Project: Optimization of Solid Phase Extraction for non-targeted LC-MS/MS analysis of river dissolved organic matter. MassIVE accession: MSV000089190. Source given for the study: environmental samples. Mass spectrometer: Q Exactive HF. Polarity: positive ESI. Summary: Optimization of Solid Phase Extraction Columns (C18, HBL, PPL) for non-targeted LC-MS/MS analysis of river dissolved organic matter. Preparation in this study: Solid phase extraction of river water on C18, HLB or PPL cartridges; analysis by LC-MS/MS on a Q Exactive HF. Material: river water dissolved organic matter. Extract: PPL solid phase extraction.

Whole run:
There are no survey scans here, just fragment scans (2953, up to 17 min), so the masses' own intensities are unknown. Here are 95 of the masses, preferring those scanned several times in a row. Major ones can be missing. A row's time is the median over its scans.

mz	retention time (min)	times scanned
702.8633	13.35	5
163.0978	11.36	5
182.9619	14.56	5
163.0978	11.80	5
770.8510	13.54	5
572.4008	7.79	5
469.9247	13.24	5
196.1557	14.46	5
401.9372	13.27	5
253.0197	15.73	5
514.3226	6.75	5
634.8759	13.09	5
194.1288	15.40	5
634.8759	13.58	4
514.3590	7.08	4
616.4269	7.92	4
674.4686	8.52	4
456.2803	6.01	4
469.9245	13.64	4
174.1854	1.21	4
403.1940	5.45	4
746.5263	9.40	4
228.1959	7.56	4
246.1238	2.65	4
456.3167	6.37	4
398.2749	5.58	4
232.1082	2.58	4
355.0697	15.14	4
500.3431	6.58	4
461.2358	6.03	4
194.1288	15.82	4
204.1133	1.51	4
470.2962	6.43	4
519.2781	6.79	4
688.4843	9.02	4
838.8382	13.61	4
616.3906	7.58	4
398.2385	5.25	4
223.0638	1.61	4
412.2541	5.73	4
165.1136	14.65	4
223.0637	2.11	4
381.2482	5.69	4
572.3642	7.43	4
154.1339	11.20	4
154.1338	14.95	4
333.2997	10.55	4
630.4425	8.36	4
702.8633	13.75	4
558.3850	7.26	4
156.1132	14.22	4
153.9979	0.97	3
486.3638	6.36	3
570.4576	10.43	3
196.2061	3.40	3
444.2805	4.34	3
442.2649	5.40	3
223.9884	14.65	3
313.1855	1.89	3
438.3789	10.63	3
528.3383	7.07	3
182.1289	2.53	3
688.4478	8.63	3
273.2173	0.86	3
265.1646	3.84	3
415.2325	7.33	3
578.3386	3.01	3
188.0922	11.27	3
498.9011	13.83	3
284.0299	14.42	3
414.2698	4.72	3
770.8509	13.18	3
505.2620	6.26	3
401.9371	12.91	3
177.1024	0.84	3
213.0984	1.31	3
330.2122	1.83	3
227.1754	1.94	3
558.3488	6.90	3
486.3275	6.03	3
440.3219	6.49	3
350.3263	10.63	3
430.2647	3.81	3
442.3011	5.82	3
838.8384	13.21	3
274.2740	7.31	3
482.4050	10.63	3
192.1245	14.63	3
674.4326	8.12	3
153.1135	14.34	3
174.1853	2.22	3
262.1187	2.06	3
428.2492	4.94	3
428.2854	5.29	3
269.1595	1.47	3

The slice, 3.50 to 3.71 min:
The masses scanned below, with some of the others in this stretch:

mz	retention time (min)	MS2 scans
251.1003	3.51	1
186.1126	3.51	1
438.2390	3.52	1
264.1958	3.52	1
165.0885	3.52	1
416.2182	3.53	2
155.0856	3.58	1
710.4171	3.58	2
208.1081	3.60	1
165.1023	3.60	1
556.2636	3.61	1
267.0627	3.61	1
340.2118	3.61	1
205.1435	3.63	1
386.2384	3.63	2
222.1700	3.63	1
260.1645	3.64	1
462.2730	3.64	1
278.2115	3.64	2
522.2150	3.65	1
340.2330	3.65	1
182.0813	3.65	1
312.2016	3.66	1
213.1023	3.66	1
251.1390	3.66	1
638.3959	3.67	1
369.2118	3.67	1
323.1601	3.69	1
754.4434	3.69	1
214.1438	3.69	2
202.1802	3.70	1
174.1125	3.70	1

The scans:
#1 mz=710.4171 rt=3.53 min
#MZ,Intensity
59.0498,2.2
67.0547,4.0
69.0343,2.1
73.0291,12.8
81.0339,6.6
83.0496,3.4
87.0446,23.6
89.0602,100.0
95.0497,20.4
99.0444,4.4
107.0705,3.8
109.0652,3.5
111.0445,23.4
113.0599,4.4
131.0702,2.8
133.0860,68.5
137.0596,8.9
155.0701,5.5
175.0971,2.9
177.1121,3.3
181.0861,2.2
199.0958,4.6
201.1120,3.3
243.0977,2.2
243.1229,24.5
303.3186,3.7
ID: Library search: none. Formula candidates: C30H64NO17+ 0.56. If right, neutral C30H60O17, [M+NH4]+. Under C30H64NO17+: assigned ions: 243.1229 C12H19O5+, 199.0958 C10H15O4+, 155.0701 C8H11O3+, 137.0596 C8H9O2+, 133.0860 C6H13O3+, 113.0599 C6H9O2+, 111.0445 C6H7O2+, 99.0444 C5H7O2+, 95.0497 C6H7O+, 89.0602 C4H9O2+, 87.0446 C4H7O2+, 81.0339 C5H5O+, 73.0291 C3H5O2+.

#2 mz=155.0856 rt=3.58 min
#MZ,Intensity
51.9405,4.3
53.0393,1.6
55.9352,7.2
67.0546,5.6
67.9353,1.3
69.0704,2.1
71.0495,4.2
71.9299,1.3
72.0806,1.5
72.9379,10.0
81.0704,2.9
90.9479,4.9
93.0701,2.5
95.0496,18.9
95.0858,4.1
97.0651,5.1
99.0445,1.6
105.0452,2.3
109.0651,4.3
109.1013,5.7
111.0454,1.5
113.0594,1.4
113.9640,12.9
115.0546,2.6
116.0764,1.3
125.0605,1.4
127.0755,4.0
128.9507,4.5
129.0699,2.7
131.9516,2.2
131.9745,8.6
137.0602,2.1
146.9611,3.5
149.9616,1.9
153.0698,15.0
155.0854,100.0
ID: Best ion formula, uncertain: C12H11+. The call may need more than this one scan.

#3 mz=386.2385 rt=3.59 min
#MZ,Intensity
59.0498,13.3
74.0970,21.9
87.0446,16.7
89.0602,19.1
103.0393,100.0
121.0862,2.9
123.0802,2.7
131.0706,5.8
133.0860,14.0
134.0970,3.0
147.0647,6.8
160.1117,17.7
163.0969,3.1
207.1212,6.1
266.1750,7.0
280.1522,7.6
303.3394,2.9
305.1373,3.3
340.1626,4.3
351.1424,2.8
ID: The ion is C16H36NO9+.
Annotated peaks: 266.1750 C15H24NO3+ | 160.1117 C11H14N+ | 147.0647 C6H11O4+ | 133.0860 C6H13O3+ | 131.0706 C6H11O3+ | 103.0393 C4H7O3+ | 89.0602 C4H9O2+ | 87.0446 C4H7O2+ | 59.0498 C3H7O+

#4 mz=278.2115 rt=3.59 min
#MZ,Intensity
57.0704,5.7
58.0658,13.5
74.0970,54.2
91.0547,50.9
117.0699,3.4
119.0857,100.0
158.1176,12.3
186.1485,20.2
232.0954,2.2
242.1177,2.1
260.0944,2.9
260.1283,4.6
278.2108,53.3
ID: The ion is C17H28NO2+.
Candidates for C17H28NO2 [M]+, with the chance of each: C[N+](C)(CCCCCCCC(=O)O)Cc1ccccc1 (in silico): 0.17 | not listed: 0.83
Annotated peaks: 278.2108 C17H28NO2+ (precursor) | 186.1485 C10H20NO2+ loss of C7H8 | 158.1176 C8H16NO2+ | 119.0857 C9H11+ | 91.0547 C7H7+ | 74.0970 C4H12N+ | 58.0658 C3H8N+ | 57.0704 C4H9+

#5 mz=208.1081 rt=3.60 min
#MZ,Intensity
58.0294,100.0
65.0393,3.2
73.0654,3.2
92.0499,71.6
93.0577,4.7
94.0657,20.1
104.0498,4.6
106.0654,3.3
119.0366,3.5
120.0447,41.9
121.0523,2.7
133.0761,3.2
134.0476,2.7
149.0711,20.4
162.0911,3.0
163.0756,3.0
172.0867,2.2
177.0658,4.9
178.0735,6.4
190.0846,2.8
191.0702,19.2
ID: C10H14N3O2+; most likely C10H13N3O2 as [M+H]+. No structure assigned.
Candidates for C10H13N3O2 [M+H]+, with the chance of each: CNC(=O)C(=O)N(NC)c1ccccc1 (in silico): 0.12 | 1-(methylamino)-3-(2-oxoethyl)-1-phenylurea, CNN(C(=O)NCC=O)c1ccccc1: 0.03 | CNN(C(=O)N(C)C=O)c1ccccc1 (in silico): 0.03 | not listed: 0.82
Annotated peaks: 177.0658 C9H9N2O2+ loss of CH5N | 149.0711 C8H9N2O+ loss of C2H5NO | 120.0447 C7H6NO+ loss of C3H8N2O | 104.0498 C7H6N+ | 94.0657 C6H8N+ | 92.0499 C6H6N+ | 58.0294 C2H4NO+

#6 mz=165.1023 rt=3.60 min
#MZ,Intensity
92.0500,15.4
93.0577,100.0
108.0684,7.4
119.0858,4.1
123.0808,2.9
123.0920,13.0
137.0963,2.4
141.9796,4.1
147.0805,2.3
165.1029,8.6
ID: C9H13N2O+; most likely C9H12N2O as [M+H]+. No structure assigned.
Candidates for C9H12N2O [M+H]+, with the chance of each: N-methyl-N'-phenylacetohydrazide, CC(=O)N(C)Nc1ccccc1: 0.48 | not listed: 0.52
Annotated peaks: 165.1029 C9H13N2O+ (precursor) | 123.0920 C7H11N2+ loss of C2H2O | 93.0577 C6H7N+• | 92.0500 C6H6N+ loss of C3H7NO

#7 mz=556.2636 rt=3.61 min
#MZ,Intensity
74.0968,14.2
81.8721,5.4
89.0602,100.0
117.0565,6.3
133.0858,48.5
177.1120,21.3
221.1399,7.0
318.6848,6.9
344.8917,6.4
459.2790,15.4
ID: [M+NH4]+ of C20H42O14S; best candidate, uncertain: O=S(=O)(O)OCCOCCOCCOCCOCCOCCOCCOCCOCCOCCO.
Candidates for C20H42O14S [M+NH4]+, with the chance of each: O=S(=O)(O)OCCOCCOCCOCCOCCOCCOCCOCCOCCOCCO: 0.62 | not listed: 0.38
Annotated peaks: 177.1120 C8H17O4+ | 133.0858 C6H13O3+ | 89.0602 C4H9O2+

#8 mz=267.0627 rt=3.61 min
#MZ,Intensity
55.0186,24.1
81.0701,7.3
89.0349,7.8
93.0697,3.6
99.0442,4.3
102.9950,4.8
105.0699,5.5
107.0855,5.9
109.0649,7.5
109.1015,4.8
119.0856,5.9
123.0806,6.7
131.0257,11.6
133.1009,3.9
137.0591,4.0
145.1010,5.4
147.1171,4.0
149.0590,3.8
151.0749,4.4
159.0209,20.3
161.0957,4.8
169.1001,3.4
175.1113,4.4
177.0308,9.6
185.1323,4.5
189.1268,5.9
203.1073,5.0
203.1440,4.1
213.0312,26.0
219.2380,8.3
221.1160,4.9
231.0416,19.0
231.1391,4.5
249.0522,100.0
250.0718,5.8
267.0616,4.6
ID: [M+H]+ of C9H15O7P; best candidate, uncertain: 3-[bis(2-carboxyethyl)phosphoryl]propanoic acid, O=C(O)CCP(=O)(CCC(=O)O)CCC(=O)O.
Candidates for C9H15O7P [M+H]+, with the chance of each: 3-[bis(2-carboxyethyl)phosphoryl]propanoic acid, O=C(O)CCP(=O)(CCC(=O)O)CCC(=O)O: 0.51 | not listed: 0.49
Annotated peaks: 267.0616 C9H16O7P+ (precursor) | 249.0522 C9H14O6P+ loss of H2O | 231.0416 C9H12O5P+ loss of 2 H2O | 213.0312 C9H10O4P+ loss of 3 H2O | 177.0308 C6H10O4P+ loss of C3H6O3 | 159.0209 C6H8O3P+ | 137.0591 C8H9O2+ | 123.0806 C8H11O+ | 119.0856 C9H11+ | 109.1015 C8H13+ | 109.0649 C7H9O+ | 107.0855 C8H11+ | 105.0699 C8H9+ | 99.0442 C5H7O2+ | 81.0701 C6H9+ | 55.0186 C3H3O+

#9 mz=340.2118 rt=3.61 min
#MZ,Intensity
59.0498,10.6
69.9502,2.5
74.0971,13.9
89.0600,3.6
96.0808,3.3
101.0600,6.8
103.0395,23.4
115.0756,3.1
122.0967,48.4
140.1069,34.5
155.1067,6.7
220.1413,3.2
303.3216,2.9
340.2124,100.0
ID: C18H30NO5+; most likely C18H29NO5 as [M+H]+. No structure assigned.
Annotated peaks: 340.2124 C18H30NO5+ (precursor) | 155.1067 C9H15O2+ | 140.1069 C8H14NO+ | 122.0967 C8H12N+ | 115.0756 C6H11O2+ | 103.0395 C4H7O3+ | 101.0600 C5H9O2+ | 96.0808 C6H10N+ | 74.0971 C4H12N+ | 59.0498 C3H7O+

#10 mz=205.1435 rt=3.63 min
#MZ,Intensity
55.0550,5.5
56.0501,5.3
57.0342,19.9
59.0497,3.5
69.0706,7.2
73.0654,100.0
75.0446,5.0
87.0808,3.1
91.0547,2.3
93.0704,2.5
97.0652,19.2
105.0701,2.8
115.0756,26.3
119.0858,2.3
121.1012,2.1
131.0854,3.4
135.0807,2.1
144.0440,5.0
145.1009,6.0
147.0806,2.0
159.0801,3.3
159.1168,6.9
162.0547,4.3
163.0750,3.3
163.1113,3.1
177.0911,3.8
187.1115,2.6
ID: C10H21O4+; most likely C10H20O4 as [M+H]+. No structure assigned.
Annotated peaks: 115.0756 C6H11O2+ loss of C4H10O2 | 97.0652 C6H9O+ | 75.0446 C3H7O2+ | 73.0654 C4H9O+ | 69.0706 C5H9+ | 57.0342 C3H5O+ | 55.0550 C4H7+

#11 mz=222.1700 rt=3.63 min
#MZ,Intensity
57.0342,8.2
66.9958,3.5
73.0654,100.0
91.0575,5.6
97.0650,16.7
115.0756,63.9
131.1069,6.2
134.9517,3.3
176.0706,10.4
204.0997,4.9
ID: Elutes with scan 10, and together they fit one molecule, C10H20O4, as [M+H]+ there and [M+NH4]+ here. The ion is then C10H24NO4+.
Annotated peaks: 131.1069 C7H15O2+ loss of C3H9NO2 | 115.0756 C6H11O2+ | 97.0650 C6H9O+ | 73.0654 C4H9O+ | 57.0342 C3H5O+

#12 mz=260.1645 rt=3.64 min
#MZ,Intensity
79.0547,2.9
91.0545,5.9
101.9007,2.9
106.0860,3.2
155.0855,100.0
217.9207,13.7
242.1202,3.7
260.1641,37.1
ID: The ion is C16H22NO2+.
Annotated peaks: 260.1641 C16H22NO2+ (precursor) | 155.0855 C12H11+ | 91.0545 C7H7+

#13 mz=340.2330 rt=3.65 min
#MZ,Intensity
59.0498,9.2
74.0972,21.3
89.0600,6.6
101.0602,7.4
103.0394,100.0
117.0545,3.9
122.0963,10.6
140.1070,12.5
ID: Best ion formula, uncertain: C15H34NO7+.
Annotated peaks: 103.0394 C4H7O3+ | 101.0602 C5H9O2+ | 89.0600 C4H9O2+ | 59.0498 C3H7O+

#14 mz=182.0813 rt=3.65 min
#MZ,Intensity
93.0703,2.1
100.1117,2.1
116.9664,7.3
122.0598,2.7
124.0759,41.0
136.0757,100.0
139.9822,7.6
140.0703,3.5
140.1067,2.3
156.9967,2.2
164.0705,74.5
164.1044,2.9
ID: The ion is C9H12NO3+.
Annotated peaks: 164.0705 C9H10NO2+ loss of H2O | 136.0757 C8H10NO+ loss of CH2O2 | 124.0759 C7H10NO+ loss of C2H2O2

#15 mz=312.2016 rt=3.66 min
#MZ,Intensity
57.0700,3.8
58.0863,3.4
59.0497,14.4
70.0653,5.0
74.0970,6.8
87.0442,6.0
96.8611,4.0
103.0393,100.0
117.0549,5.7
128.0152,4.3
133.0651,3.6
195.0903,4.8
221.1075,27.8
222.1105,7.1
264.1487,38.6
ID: C13H30NO7+; most likely C13H26O7 as [M+NH4]+. No structure assigned.
Annotated peaks: 117.0549 C5H9O3+ | 103.0393 C4H7O3+ | 87.0442 C4H7O2+ | 59.0497 C3H7O+

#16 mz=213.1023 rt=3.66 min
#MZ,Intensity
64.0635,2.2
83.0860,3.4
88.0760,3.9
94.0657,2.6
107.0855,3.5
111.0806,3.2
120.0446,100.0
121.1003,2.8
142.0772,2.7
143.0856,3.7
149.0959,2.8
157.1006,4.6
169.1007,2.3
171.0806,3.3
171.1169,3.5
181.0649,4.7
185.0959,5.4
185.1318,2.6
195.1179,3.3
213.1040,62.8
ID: C13H13N2O+; most likely C13H12N2O as [M+H]+. No structure assigned.
Candidates for C13H12N2O [M+H]+, with the chance of each: bis(4-aminophenyl)methanone, Nc1ccc(C(=O)c2ccc(N)cc2)cc1: 0.10 | not listed: 0.90
Annotated peaks: 213.1040 C13H13N2O+ (precursor) | 157.1006 C12H13+ loss of CN2O | 120.0446 C7H6NO+ loss of C6H7N

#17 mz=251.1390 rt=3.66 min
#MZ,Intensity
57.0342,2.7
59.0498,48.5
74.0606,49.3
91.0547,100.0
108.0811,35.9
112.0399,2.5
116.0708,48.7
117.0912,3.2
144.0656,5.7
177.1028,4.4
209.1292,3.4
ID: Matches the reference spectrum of Lacosamide. Formula C13H18N2O3, ion [M+H]+, structure COCC(NC(C)=O)C(=O)NCc1ccccc1.
Annotated peaks: 209.1292 C11H17N2O2+ loss of C2H2O | 177.1028 C10H13N2O+ loss of C3H6O2 | 144.0656 C6H10NO3+ (*C(=O)C(COC)NC(C)=O) | 116.0708 C5H10NO2+ (*C(COC)NC(C)=O) | 112.0399 C5H6NO2+ | 108.0811 C7H10N+ (*NCc1ccccc1) | 91.0547 C7H7+ benzyl/tropylium | 74.0606 C3H8NO+

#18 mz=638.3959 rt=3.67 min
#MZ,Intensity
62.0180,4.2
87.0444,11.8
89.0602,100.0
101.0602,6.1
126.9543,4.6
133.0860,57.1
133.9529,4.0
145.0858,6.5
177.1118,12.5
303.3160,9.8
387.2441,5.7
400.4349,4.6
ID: C27H60NO15+; most likely C27H56O15 as [M+NH4]+. No structure assigned.
Candidates for C27H56O15 [M+NH4]+, with the chance of each: OCCOCCOCCOCCOCCOCCOCCOCCOCCOCCOCCOCOCCOCCO: 0.11 | OCCOCCOCCOCCOCCOCCOCC(O)COCCOCCOCCOCCOCCOCCO (in silico): 0.10 | not listed: 0.79
Annotated peaks: 177.1118 C8H17O4+ | 145.0858 C7H13O3+ | 133.0860 C6H13O3+ | 101.0602 C5H9O2+ | 89.0602 C4H9O2+ | 87.0444 C4H7O2+

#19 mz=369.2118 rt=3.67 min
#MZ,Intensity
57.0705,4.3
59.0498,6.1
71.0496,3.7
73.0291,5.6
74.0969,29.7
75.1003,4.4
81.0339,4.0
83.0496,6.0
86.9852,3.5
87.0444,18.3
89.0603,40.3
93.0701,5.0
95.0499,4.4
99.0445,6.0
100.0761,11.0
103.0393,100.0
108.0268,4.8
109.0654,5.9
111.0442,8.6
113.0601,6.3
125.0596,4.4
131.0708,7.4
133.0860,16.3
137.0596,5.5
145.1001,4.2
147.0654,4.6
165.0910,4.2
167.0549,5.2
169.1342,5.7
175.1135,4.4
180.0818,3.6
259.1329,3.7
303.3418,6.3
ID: Best ion formula, uncertain: C16H33O9+. This ion alone may not settle the call.
Annotated peaks: 167.0549 C5H11O6+ | 165.0910 C10H13O2+ | 147.0654 C6H11O4+ | 137.0596 C8H9O2+ | 133.0860 C6H13O3+ | 131.0708 C6H11O3+ | 125.0596 C7H9O2+ | 113.0601 C6H9O2+ | 111.0442 C6H7O2+ | 109.0654 C7H9O+ | 103.0393 C4H7O3+ | 99.0445 C5H7O2+ | 95.0499 C6H7O+ | 93.0701 C7H9+ | 89.0603 C4H9O2+ | 87.0444 C4H7O2+ | 83.0496 C5H7O+ | 73.0291 C3H5O2+ | 59.0498 C3H7O+ | 57.0705 C4H9+

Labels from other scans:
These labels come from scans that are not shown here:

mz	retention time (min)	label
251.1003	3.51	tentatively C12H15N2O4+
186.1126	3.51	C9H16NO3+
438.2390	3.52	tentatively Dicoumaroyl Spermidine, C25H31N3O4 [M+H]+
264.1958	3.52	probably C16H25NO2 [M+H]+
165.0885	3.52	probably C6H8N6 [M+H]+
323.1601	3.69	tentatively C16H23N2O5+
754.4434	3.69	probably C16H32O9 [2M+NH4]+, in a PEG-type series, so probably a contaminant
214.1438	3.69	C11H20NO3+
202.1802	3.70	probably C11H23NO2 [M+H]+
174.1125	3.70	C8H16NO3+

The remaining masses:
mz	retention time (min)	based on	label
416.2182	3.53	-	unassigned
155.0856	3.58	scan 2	tentatively C12H11+
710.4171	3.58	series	probably an ethoxylated polymer, in a series 44.026 Da apart in neutral mass
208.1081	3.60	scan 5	probably C10H13N3O2 [M+H]+
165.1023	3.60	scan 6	probably C9H12N2O [M+H]+
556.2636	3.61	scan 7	tentatively O=S(=O)(O)OCCOCCOCCOCCOCCOCCOCCOCCOCCOCCO, C20H42O14S [M+NH4]+, usually a lab contaminant
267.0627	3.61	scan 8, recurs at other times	tentatively 3-[bis(2-carboxyethyl)phosphoryl]propanoic acid, C9H15O7P [M+H]+ (perhaps background, or a peak's tail)
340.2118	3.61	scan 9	probably C18H29NO5 [M+H]+
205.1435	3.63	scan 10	probably C10H20O4 [M+H]+
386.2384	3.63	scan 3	C16H36NO9+
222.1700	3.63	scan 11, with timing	probably [M+NH4]+ of the molecule that gives 205.1435 (C10H20O4)
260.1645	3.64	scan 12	C16H22NO2+
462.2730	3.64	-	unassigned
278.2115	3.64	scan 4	C17H28NO2+
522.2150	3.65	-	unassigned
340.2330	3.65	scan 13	tentatively C15H34NO7+
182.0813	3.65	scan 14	C9H12NO3+
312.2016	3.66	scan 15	probably C13H26O7 [M+NH4]+, in a PEG-type series, so probably a contaminant
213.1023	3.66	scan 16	probably C13H12N2O [M+H]+
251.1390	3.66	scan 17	putatively Lacosamide, C13H18N2O3 [M+H]+
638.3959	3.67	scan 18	probably C27H56O15 [M+NH4]+, in a PEG-type series, so probably a contaminant
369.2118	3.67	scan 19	tentatively C16H33O9+

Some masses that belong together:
- At 3.63 min, 2 masses probably come from one molecule, C10H20O4: 205.1435 [M+H]+ and 222.1700 [M+NH4]+.